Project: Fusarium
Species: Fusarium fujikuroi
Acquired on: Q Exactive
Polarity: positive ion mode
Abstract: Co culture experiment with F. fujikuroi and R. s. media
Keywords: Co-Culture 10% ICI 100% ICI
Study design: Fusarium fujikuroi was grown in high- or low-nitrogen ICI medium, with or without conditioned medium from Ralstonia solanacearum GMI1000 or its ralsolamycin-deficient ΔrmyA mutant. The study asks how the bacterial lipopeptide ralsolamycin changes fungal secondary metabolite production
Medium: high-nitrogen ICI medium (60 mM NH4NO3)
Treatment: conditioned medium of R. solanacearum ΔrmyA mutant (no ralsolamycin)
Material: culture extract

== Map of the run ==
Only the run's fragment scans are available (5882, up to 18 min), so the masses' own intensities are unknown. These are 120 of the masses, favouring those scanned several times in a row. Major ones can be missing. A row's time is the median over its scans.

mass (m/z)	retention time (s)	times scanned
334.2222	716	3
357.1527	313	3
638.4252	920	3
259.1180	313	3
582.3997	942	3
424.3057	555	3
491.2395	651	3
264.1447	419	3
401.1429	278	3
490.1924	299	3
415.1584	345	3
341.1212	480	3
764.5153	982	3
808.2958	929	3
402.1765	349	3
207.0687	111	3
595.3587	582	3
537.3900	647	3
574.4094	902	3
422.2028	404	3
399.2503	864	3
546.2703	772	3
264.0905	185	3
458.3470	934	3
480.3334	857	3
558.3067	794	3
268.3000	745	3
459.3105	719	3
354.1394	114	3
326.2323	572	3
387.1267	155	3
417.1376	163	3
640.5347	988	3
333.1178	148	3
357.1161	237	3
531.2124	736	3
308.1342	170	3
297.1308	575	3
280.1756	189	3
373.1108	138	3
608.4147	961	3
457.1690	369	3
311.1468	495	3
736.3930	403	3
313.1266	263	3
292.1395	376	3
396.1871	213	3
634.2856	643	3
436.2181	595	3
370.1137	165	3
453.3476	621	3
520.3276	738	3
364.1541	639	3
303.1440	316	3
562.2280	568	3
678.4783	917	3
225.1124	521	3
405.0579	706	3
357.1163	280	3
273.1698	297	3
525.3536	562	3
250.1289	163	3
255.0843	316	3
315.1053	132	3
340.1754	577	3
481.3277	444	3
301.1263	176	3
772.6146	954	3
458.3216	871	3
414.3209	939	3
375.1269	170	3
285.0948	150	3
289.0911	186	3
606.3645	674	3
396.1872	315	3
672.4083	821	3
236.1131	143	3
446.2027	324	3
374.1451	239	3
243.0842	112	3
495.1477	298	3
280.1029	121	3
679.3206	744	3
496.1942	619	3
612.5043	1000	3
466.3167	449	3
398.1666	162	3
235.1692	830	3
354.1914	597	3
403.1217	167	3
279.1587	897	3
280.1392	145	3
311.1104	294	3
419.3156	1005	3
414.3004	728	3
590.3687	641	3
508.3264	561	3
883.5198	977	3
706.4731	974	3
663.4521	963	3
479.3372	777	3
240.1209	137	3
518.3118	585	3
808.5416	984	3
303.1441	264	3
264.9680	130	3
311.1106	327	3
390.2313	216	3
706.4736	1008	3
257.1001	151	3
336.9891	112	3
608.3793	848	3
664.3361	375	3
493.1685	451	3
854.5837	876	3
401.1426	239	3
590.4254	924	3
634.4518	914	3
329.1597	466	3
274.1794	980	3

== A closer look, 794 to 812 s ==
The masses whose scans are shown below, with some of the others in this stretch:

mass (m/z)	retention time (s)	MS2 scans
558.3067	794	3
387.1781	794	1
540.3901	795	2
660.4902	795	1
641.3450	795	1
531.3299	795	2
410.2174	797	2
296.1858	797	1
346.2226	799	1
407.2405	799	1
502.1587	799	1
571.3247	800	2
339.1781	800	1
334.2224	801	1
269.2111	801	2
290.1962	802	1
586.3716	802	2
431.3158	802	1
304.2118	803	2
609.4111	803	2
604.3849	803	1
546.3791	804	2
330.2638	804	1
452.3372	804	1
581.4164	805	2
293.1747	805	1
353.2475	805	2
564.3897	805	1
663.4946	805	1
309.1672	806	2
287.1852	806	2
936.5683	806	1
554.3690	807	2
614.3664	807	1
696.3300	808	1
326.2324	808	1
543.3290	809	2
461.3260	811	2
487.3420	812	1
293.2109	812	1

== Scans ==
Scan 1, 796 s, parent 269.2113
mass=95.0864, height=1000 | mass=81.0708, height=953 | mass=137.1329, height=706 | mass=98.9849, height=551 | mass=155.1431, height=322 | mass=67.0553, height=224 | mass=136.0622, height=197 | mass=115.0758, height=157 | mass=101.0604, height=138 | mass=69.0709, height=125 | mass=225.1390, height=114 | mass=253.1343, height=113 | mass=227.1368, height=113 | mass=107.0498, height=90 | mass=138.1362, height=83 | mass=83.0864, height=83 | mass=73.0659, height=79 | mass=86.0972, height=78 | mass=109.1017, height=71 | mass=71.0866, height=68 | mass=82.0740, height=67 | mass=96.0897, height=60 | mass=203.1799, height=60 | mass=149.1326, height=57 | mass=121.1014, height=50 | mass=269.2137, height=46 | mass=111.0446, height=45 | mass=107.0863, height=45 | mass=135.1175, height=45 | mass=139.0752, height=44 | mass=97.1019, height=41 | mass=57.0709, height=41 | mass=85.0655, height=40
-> The ion is C16H29O3+.
Assigned peaks:
- 57.0709: C4H9+
- 67.0553: C5H7+
- 69.0709: C5H9+
- 71.0866: C5H11+ (loss of C11H18O3)
- 73.0659: C4H9O+ (loss of C12H20O2)
- 81.0708: C6H9+ (loss of C10H20O3)
- 83.0864: C6H11+ (loss of C10H18O3)
- 85.0655: C5H9O+ (loss of C11H20O2)
- 95.0864: C7H11+ (loss of C9H18O3)
- 97.1019: C7H13+ (loss of C9H16O3)
- 101.0604: C5H9O2+ (loss of C11H20O)
- 107.0498: C7H7O+
- 107.0863: C8H11+ (loss of C8H18O3)
- 109.1017: C8H13+ (loss of C8H16O3)
- 111.0446: C6H7O2+ (loss of C10H22O)
- 115.0758: C6H11O2+ (loss of C10H18O)
- 121.1014: C9H13+ (loss of C7H16O3)
- 135.1175: C10H15+ (loss of C6H14O3)
- 137.1329: C10H17+ (loss of C6H12O3)
- 139.0752: C8H11O2+ (loss of C8H18O)
- 149.1326: C11H17+ (loss of C5H12O3)
- 155.1431: C10H19O+ (loss of C6H10O2)
- 203.1799: C15H23+
- 269.2137: C16H29O3+ precursor

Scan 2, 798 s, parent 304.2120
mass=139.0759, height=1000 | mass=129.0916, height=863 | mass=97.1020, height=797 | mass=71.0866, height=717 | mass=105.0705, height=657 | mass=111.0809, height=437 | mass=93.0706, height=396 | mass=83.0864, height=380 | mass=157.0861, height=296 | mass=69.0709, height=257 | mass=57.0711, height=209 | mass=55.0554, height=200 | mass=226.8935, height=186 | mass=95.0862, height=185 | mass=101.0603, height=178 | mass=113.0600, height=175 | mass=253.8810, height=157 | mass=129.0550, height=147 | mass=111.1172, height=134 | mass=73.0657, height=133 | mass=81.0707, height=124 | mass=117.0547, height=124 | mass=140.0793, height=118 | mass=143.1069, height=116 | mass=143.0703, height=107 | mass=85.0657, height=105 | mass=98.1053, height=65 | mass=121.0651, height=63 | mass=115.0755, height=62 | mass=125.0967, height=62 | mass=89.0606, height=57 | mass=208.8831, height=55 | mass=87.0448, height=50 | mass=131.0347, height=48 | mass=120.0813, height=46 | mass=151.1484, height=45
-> C15H30NO5+; most likely C15H26O5 as [M+NH4]+. No structure assigned.
Assigned peaks:
- 55.0554: C4H7+
- 57.0711: C4H9+
- 69.0709: C5H9+
- 71.0866: C5H11+
- 73.0657: C4H9O+
- 81.0707: C6H9+
- 83.0864: C6H11+
- 85.0657: C5H9O+
- 87.0448: C4H7O2+
- 89.0606: C4H9O2+
- 93.0706: C7H9+
- 95.0862: C7H11+
- 97.1020: C7H13+
- 101.0603: C5H9O2+
- 105.0705: C8H9+
- 111.0809: C7H11O+ (loss of C8H19NO4)
- 111.1172: C8H15+ (loss of C7H15NO5)
- 113.0600: C6H9O2+ (loss of C9H21NO3)
- 115.0755: C6H11O2+ (loss of C9H19NO3)
- 117.0547: C5H9O3+ (loss of C10H21NO2)
- 121.0651: C8H9O+
- 125.0967: C8H13O+ (loss of C7H17NO4)
- 129.0550: C6H9O3+ (loss of C9H21NO2)
- 129.0916: C7H13O2+ (loss of C8H17NO3)
- 131.0347: C5H7O4+ (loss of C10H23NO)
- 139.0759: C8H11O2+
- 143.1069: C8H15O2+ (loss of C7H15NO3)
- 151.1484: C11H19+ (loss of C4H11NO5)
- 157.0861: C8H13O3+ (loss of C7H17NO2)

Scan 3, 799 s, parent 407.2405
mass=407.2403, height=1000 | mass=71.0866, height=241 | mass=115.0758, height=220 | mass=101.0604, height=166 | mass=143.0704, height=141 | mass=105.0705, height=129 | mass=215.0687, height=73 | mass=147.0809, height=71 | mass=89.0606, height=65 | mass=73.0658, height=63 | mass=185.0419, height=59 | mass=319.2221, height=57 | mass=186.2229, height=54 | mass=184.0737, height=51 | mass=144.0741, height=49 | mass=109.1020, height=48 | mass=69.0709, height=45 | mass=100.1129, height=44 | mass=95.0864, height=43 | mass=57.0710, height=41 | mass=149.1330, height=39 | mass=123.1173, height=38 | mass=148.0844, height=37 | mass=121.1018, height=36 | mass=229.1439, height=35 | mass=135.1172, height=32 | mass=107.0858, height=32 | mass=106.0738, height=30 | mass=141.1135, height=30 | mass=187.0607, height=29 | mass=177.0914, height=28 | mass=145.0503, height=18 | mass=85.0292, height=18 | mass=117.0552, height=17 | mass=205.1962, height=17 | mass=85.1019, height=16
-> C21H36NaO6+; most likely C21H36O6 as [M+Na]+. No structure assigned.
Assigned peaks:
- 57.0710: C4H9+
- 69.0709: C5H9+
- 71.0866: C5H11+
- 73.0658: C4H9O+
- 85.0292: C4H5O2+
- 85.1019: C6H13+
- 95.0864: C7H11+
- 101.0604: C5H9O2+
- 105.0705: C8H9+
- 107.0858: C8H11+
- 109.1020: C8H13+
- 115.0758: C6H11O2+
- 117.0552: C5H9O3+
- 121.1018: C9H13+
- 123.1173: C9H15+
- 135.1172: C10H15+
- 145.0503: C6H9O4+
- 147.0809: C10H11O+
- 149.1330: C11H17+
- 177.0914: C11H13O2+
- 185.0419: C6H10NaO5+
- 187.0607: C8H11O5+
- 205.1962: C15H25+
- 229.1439: C12H21O4+ (loss of C9H15NaO2)
- 407.2403: C21H36NaO6+ precursor

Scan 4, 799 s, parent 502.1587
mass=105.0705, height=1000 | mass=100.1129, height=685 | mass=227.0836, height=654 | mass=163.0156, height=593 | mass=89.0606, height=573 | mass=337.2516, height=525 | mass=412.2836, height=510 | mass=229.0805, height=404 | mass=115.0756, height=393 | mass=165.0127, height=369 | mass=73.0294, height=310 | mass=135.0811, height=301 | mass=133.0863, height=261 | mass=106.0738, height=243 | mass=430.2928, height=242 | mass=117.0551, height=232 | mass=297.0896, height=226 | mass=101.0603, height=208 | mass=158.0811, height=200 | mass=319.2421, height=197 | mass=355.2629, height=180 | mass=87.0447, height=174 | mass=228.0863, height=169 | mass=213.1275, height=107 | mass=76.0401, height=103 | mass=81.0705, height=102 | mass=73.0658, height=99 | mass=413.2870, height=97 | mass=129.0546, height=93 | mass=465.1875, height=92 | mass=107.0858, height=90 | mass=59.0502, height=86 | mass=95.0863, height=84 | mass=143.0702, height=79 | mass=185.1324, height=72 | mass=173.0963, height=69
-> Fragments with one fitting formula: 117.0551 C5H9O3+, 107.0858 C8H11+, 105.0705 C8H9+, 100.1129 C6H14N+, 95.0863 C7H11+, 89.0606 C4H9O2+, 87.0447 C4H7O2+, 81.0705 C6H9+, 76.0401 C2H6NO2+, 73.0658 C4H9O+, 73.0294 C3H5O2+, 59.0502 C3H7O+. Often a marker: 89.0606 (polyethylene glycol unit); isomers are possible.

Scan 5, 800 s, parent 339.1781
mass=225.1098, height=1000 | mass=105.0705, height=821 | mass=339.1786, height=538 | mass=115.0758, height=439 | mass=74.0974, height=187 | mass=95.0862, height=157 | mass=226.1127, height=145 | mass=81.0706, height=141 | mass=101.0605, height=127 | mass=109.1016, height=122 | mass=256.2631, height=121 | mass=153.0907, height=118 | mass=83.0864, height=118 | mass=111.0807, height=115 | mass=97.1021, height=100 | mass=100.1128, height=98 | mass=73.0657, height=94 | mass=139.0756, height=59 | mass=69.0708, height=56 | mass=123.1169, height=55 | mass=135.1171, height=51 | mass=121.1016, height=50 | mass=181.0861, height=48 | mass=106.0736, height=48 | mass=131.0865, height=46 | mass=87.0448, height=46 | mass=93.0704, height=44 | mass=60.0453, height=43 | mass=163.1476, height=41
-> Best ion formula, uncertain: C16H28NaO6+.
Assigned peaks:
- 69.0708: C5H9+
- 73.0657: C4H9O+
- 81.0706: C6H9+
- 83.0864: C6H11+
- 87.0448: C4H7O2+
- 93.0704: C7H9+
- 95.0862: C7H11+
- 97.1021: C7H13+
- 101.0605: C5H9O2+
- 105.0705: C8H9+
- 109.1016: C8H13+
- 111.0807: C7H11O+
- 115.0758: C6H11O2+
- 121.1016: C9H13+
- 123.1169: C9H15+
- 131.0865: C10H11+
- 135.1171: C10H15+
- 139.0756: C8H11O2+
- 153.0907: C9H13O2+ (loss of C7H15NaO4)
- 181.0861: C10H13O3+
- 225.1098: C10H18NaO4+ (loss of C6H10O2)
- 339.1786: C16H28NaO6+ precursor

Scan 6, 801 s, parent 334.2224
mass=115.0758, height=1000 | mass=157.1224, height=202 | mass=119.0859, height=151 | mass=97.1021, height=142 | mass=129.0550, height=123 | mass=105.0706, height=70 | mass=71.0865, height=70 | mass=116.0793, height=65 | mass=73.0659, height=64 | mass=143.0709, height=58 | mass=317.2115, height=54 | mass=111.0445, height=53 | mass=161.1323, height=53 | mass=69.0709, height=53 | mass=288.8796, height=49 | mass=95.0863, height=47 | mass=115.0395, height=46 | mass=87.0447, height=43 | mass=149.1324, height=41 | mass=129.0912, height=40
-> C16H32NO6+; most likely C16H28O6 as [M+NH4]+. No structure assigned.
Assigned peaks:
- 69.0709: C5H9+
- 71.0865: C5H11+
- 73.0659: C4H9O+
- 87.0447: C4H7O2+
- 95.0863: C7H11+
- 97.1021: C7H13+
- 105.0706: C8H9+
- 111.0445: C6H7O2+
- 115.0395: C5H7O3+
- 115.0758: C6H11O2+
- 119.0859: C9H11+
- 129.0550: C6H9O3+
- 129.0912: C7H13O2+
- 149.1324: C11H17+
- 157.1224: C9H17O2+ (loss of C7H15NO4)
- 161.1323: C12H17+

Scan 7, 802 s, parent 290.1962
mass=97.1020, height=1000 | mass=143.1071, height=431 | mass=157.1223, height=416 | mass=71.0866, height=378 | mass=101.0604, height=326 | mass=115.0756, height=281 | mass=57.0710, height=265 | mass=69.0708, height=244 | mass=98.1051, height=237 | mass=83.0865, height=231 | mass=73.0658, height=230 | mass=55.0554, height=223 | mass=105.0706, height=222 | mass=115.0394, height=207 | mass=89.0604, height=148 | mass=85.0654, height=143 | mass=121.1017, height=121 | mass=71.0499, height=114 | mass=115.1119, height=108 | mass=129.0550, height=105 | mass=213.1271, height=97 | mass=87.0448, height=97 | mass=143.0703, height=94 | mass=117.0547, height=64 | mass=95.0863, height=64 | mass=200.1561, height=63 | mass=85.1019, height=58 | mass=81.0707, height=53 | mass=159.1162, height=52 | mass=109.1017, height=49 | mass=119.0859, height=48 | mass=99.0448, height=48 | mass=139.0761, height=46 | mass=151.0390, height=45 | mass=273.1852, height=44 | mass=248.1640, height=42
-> C14H28NO5+; most likely C14H24O5 as [M+NH4]+. No structure assigned.
Assigned peaks:
- 55.0554: C4H7+
- 57.0710: C4H9+
- 69.0708: C5H9+
- 71.0499: C4H7O+
- 71.0866: C5H11+
- 73.0658: C4H9O+
- 81.0707: C6H9+
- 83.0865: C6H11+
- 85.0654: C5H9O+
- 85.1019: C6H13+
- 87.0448: C4H7O2+
- 89.0604: C4H9O2+
- 95.0863: C7H11+ (loss of C7H17NO5)
- 97.1020: C7H13+ (loss of C7H15NO5)
- 99.0448: C5H7O2+ (loss of C9H21NO3)
- 101.0604: C5H9O2+ (loss of C9H19NO3)
- 105.0706: C8H9+
- 109.1017: C8H13+ (loss of C6H15NO5)
- 115.0394: C5H7O3+ (loss of C9H21NO2)
- 115.0756: C6H11O2+ (loss of C8H17NO3)
- 115.1119: C7H15O+ (loss of C7H13NO4)
- 117.0547: C5H9O3+ (loss of C9H19NO2)
- 119.0859: C9H11+
- 121.1017: C9H13+
- 129.0550: C6H9O3+ (loss of C8H19NO2)
- 139.0761: C8H11O2+
- 143.1071: C8H15O2+ (loss of C6H13NO3)
- 151.0390: C8H7O3+
- 157.1223: C9H17O2+ (loss of C5H11NO3)

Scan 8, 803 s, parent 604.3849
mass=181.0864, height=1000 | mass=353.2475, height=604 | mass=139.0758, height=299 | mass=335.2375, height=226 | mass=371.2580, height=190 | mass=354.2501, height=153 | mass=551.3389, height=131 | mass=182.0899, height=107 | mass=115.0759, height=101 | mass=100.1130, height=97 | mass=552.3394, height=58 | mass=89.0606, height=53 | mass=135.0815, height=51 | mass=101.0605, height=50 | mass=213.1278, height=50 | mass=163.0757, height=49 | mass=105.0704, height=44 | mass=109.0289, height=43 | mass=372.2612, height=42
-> C34H54NO8+; most likely C34H50O8 as [M+NH4]+. No structure assigned.
Assigned peaks:
- 101.0605: C5H9O2+
- 105.0704: C8H9+
- 109.0289: C6H5O2+
- 115.0759: C6H11O2+
- 135.0815: C9H11O+
- 139.0758: C8H11O2+
- 163.0757: C10H11O2+
- 181.0864: C10H13O3+
- 213.1278: C15H17O+
- 335.2375: C24H31O+
- 353.2475: C24H33O2+
- 371.2580: C24H35O3+
- 551.3389: C34H47O6+ (loss of 2 H2O + NH3)

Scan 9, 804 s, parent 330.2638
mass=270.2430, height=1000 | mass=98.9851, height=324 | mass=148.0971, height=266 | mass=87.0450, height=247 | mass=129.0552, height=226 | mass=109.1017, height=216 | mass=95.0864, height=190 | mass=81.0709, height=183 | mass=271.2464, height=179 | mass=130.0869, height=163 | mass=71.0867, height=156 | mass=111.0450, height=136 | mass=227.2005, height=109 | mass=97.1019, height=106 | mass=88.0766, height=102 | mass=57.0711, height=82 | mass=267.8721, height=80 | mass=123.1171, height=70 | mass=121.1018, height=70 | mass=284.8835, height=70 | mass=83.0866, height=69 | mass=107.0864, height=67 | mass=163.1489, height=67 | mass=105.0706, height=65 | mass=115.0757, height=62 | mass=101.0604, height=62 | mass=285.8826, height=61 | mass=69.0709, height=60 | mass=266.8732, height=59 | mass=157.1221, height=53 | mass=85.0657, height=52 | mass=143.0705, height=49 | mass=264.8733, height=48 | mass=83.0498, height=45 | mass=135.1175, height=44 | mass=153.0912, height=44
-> Best ion formula, uncertain: C18H36NO4+.
Candidates for C18H35NO4 [M+H]+, with the chance of each:
- 2-[dodecanoyl(2-hydroxyethyl)amino]ethyl acetate, CCCCCCCCCCCC(=O)N(CCO)CCOC(C)=O: 0.19
- other: 0.81
Assigned peaks:
- 57.0711: C4H9+
- 69.0709: C5H9+
- 71.0867: C5H11+
- 81.0709: C6H9+
- 83.0498: C5H7O+
- 83.0866: C6H11+
- 85.0657: C5H9O+
- 87.0450: C4H7O2+
- 88.0766: C4H10NO+
- 95.0864: C7H11+
- 97.1019: C7H13+
- 101.0604: C5H9O2+
- 105.0706: C8H9+
- 107.0864: C8H11+
- 109.1017: C8H13+
- 111.0450: C6H7O2+
- 115.0757: C6H11O2+
- 121.1018: C9H13+
- 123.1171: C9H15+
- 129.0552: C6H9O3+
- 130.0869: C6H12NO2+
- 135.1175: C10H15+
- 148.0971: C6H14NO3+ (loss of C12H22O)
- 153.0912: C9H13O2+
- 157.1221: C9H17O2+ (loss of C9H19NO2)
- 163.1489: C12H19+
- 227.2005: C14H27O2+ (loss of C4H9NO2)
- 270.2430: C16H32NO2+ (loss of C2H4O2)

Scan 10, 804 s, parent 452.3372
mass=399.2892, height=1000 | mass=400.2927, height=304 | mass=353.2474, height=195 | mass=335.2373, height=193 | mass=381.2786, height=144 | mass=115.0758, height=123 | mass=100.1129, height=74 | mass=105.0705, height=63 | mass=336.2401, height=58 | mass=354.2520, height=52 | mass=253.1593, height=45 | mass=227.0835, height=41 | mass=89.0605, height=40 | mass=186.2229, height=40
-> C26H46NO5+; most likely C26H42O5 as [M+NH4]+. No structure assigned.
Assigned peaks:
- 105.0705: C8H9+
- 115.0758: C6H11O2+
- 186.2229: C12H28N+
- 335.2373: C24H31O+
- 353.2474: C24H33O2+
- 381.2786: C26H37O2+
- 399.2892: C26H39O3+ (loss of 2 H2O + NH3)

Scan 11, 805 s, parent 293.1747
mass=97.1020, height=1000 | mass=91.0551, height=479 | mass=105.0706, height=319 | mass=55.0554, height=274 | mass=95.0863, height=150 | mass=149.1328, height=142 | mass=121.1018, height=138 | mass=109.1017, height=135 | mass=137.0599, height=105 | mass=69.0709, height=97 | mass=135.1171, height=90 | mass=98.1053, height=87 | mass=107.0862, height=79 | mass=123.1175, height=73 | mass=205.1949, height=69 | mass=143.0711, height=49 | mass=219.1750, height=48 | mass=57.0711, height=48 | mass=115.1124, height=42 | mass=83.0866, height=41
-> C17H25O4+; most likely C17H24O4 as [M+H]+. No structure assigned.
Assigned peaks:
- 55.0554: C4H7+
- 57.0711: C4H9+
- 69.0709: C5H9+
- 83.0866: C6H11+
- 91.0551: C7H7+
- 95.0863: C7H11+ (loss of C10H14O4)
- 97.1020: C7H13+ (loss of C10H12O4)
- 105.0706: C8H9+ (loss of C9H16O4)
- 107.0862: C8H11+ (loss of C9H14O4)
- 109.1017: C8H13+ (loss of C9H12O4)
- 115.1124: C7H15O+ (loss of C10H10O3)
- 121.1018: C9H13+ (loss of C8H12O4)
- 123.1175: C9H15+ (loss of C8H10O4)
- 135.1171: C10H15+ (loss of C7H10O4)
- 137.0599: C8H9O2+ (loss of C9H16O2)
- 149.1328: C11H17+ (loss of C6H8O4)
- 205.1949: C15H25+ (loss of C2O4)
- 219.1750: C15H23O+ (loss of C2H2O3)

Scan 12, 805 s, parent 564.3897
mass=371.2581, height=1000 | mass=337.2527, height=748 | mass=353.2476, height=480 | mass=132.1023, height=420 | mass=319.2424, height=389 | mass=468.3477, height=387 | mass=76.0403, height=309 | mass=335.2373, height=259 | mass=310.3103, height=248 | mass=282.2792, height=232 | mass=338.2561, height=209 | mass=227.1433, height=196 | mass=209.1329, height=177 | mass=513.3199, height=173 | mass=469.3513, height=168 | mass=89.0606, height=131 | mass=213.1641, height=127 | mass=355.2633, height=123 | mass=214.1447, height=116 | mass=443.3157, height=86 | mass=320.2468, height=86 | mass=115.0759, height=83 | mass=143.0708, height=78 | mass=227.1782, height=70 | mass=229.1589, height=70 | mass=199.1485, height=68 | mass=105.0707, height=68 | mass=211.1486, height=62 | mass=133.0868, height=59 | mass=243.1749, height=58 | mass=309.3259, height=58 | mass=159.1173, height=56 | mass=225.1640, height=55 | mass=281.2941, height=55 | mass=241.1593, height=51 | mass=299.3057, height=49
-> C32H54NO7+; most likely C32H53NO7 as [M+H]+. No structure assigned.
Assigned peaks:
- 76.0403: C2H6NO2+
- 105.0707: C8H9+
- 115.0759: C6H11O2+
- 132.1023: C6H14NO2+
- 159.1173: C12H15+
- 199.1485: C15H19+
- 209.1329: C16H17+
- 211.1486: C16H19+
- 213.1641: C16H21+
- 214.1447: C11H20NO3+
- 225.1640: C17H21+
- 227.1433: C16H19O+
- 229.1589: C16H21O+
- 241.1593: C17H21O+
- 243.1749: C17H23O+
- 282.2792: C18H36NO+
- 310.3103: C20H40NO+
- 355.2633: C24H35O2+
- 371.2581: C24H35O3+ (loss of C8H19NO4)
- 443.3157: C28H43O4+ (loss of C4H11NO3)
- 468.3477: C30H46NO3+

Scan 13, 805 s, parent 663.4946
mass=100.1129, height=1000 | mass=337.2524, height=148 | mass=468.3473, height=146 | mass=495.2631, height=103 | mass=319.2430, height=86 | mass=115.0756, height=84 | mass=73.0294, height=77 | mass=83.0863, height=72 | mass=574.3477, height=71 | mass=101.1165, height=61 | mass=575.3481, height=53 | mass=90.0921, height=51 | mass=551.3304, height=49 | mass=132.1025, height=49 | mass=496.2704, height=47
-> Fragments with one fitting formula: 100.1129 C6H14N+, 90.0921 C4H12NO+, 83.0863 C6H11+, 73.0294 C3H5O2+. Candidate ion formulas, none certain: C38H67N2O7+, score 0.09.

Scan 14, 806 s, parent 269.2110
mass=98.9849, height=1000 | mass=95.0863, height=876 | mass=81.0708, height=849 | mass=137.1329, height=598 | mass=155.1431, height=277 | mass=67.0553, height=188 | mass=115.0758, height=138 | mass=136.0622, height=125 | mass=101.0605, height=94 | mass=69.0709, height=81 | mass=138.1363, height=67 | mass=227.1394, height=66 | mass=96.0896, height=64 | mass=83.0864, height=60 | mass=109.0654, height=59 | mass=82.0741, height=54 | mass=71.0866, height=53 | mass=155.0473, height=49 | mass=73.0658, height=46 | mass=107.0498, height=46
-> The ion is C16H29O3+.
Assigned peaks:
- 67.0553: C5H7+
- 69.0709: C5H9+
- 71.0866: C5H11+ (loss of C11H18O3)
- 73.0658: C4H9O+ (loss of C12H20O2)
- 81.0708: C6H9+ (loss of C10H20O3)
- 83.0864: C6H11+ (loss of C10H18O3)
- 95.0863: C7H11+ (loss of C9H18O3)
- 101.0605: C5H9O2+ (loss of C11H20O)
- 107.0498: C7H7O+
- 109.0654: C7H9O+ (loss of C9H20O2)
- 115.0758: C6H11O2+ (loss of C10H18O)
- 137.1329: C10H17+ (loss of C6H12O3)
- 155.1431: C10H19O+ (loss of C6H10O2)

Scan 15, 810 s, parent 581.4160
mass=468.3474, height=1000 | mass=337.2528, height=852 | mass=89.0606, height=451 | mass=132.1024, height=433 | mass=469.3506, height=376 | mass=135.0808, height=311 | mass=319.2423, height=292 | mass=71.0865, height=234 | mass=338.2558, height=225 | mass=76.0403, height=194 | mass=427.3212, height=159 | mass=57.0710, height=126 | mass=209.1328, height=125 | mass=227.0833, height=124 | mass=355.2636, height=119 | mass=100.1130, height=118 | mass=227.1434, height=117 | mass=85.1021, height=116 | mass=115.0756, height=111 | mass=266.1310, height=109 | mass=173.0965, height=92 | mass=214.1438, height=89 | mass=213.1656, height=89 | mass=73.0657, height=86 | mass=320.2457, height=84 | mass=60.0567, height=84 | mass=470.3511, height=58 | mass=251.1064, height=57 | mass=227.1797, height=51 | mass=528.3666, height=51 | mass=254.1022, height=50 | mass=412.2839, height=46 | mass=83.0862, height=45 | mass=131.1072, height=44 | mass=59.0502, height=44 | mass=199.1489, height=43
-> C32H57N2O7+; most likely C32H53NO7 as [M+NH4]+. No structure assigned. Likely class: Steroids and steroid derivatives.
Assigned peaks:
- 57.0710: C4H9+
- 59.0502: C3H7O+
- 71.0865: C5H11+
- 73.0657: C4H9O+
- 76.0403: C2H6NO2+
- 83.0862: C6H11+
- 85.1021: C6H13+
- 100.1130: C6H14N+
- 115.0756: C6H11O2+
- 131.1072: C7H15O2+
- 132.1024: C6H14NO2+
- 135.0808: C9H11O+
- 173.0965: C12H13O+
- 199.1489: C15H19+
- 209.1328: C16H17+
- 213.1656: C16H21+
- 214.1438: C11H20NO3+
- 227.0833: C13H11N2O2+
- 227.1434: C16H19O+
- 227.1797: C17H23+
- 251.1064: C17H15O2+
- 254.1022: C12H16NO5+
- 266.1310: C18H18O2+•
- 319.2423: C24H31+
- 427.3212: C23H43N2O5+ (loss of C9H14O2)
- 468.3474: C30H46NO3+

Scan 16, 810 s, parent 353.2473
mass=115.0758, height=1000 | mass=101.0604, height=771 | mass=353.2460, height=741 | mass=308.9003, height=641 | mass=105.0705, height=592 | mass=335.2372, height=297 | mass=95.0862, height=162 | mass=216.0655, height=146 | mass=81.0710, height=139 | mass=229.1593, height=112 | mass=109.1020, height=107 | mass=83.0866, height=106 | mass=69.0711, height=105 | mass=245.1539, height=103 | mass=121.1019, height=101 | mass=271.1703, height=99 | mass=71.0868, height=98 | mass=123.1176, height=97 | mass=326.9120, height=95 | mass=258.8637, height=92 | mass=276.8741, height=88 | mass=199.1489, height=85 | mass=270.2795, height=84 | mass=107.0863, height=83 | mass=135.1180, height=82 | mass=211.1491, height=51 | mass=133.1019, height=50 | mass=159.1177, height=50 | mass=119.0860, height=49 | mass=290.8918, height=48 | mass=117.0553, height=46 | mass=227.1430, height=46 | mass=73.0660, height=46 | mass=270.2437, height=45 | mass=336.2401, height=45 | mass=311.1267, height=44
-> Neutral losses: H2O to 335.2372. Fragments with one fitting formula: 135.1180 C10H15+, 123.1176 C9H15+, 121.1019 C9H13+, 109.1020 C8H13+, 107.0863 C8H11+, 105.0705 C8H9+, 101.0604 C5H9O2+, 95.0862 C7H11+, 83.0866 C6H11+, 81.0710 C6H9+, 71.0868 C5H11+, 69.0711 C5H9+.

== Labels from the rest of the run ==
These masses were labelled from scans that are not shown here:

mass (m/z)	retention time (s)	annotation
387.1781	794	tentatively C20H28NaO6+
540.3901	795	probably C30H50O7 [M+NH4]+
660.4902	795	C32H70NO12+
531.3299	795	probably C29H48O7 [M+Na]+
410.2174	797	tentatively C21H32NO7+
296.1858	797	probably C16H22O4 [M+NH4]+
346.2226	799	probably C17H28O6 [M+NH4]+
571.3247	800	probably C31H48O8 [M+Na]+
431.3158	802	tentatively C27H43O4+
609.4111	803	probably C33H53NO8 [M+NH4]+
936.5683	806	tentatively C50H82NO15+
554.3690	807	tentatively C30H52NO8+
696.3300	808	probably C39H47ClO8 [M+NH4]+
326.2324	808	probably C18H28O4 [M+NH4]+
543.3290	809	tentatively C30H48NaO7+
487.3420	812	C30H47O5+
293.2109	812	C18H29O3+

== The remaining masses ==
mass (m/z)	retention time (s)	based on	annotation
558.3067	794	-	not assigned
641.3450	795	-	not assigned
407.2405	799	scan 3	probably C21H36O6 [M+Na]+
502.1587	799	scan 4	not assigned
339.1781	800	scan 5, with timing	probably [M+Na]+ of the molecule that gives 334.2224 (C16H28O6)
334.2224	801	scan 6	probably C16H28O6 [M+NH4]+
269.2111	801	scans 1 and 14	C16H29O3+
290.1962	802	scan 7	probably C14H24O5 [M+NH4]+
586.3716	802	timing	probably [M+Na]+ of the molecule that gives 564.3897 (C32H53NO7)
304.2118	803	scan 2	probably C15H26O5 [M+NH4]+
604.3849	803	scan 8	probably C34H50O8 [M+NH4]+
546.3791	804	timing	probably [M+H-H2O]+ of the molecule that gives 581.4164 (C32H53NO7)
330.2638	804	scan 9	tentatively C18H36NO4+
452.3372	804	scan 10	probably C26H42O5 [M+NH4]+
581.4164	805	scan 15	probably C32H53NO7 [M+NH4]+
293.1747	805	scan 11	probably C17H24O4 [M+H]+
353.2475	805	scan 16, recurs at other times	not assigned (perhaps background, or a peak's tail)
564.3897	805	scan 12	probably C32H53NO7 [M+H]+
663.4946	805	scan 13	not assigned
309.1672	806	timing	probably [M+Na]+ of the molecule that gives 304.2118 (C15H26O5)
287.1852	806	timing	probably [M+H]+ of the molecule that gives 304.2118 (C15H26O5)
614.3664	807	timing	probably [M+Na]+ of the molecule that gives 609.4111 (C33H53NO8)
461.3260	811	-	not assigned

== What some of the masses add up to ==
- At 801 s, 2 masses probably come from one molecule, C16H28O6: 334.2224 [M+NH4]+ and 339.1781 [M+Na]+.
- At 803 s, 3 masses probably come from one molecule, C15H26O5: 304.2118 [M+NH4]+, 287.1852 [M+H]+ and 309.1672 [M+Na]+.
- At 803 s, 2 masses probably come from one molecule, C33H53NO8: 609.4111 [M+NH4]+ and 614.3664 [M+Na]+.
- At 805 s, 2 masses probably come from one molecule, C32H53NO7: 581.4164 [M+NH4]+ and 546.3791 [M+H-H2O]+.
- At 805 s, 2 masses probably come from one molecule, C32H53NO7: 564.3897 [M+H]+ and 586.3716 [M+Na]+.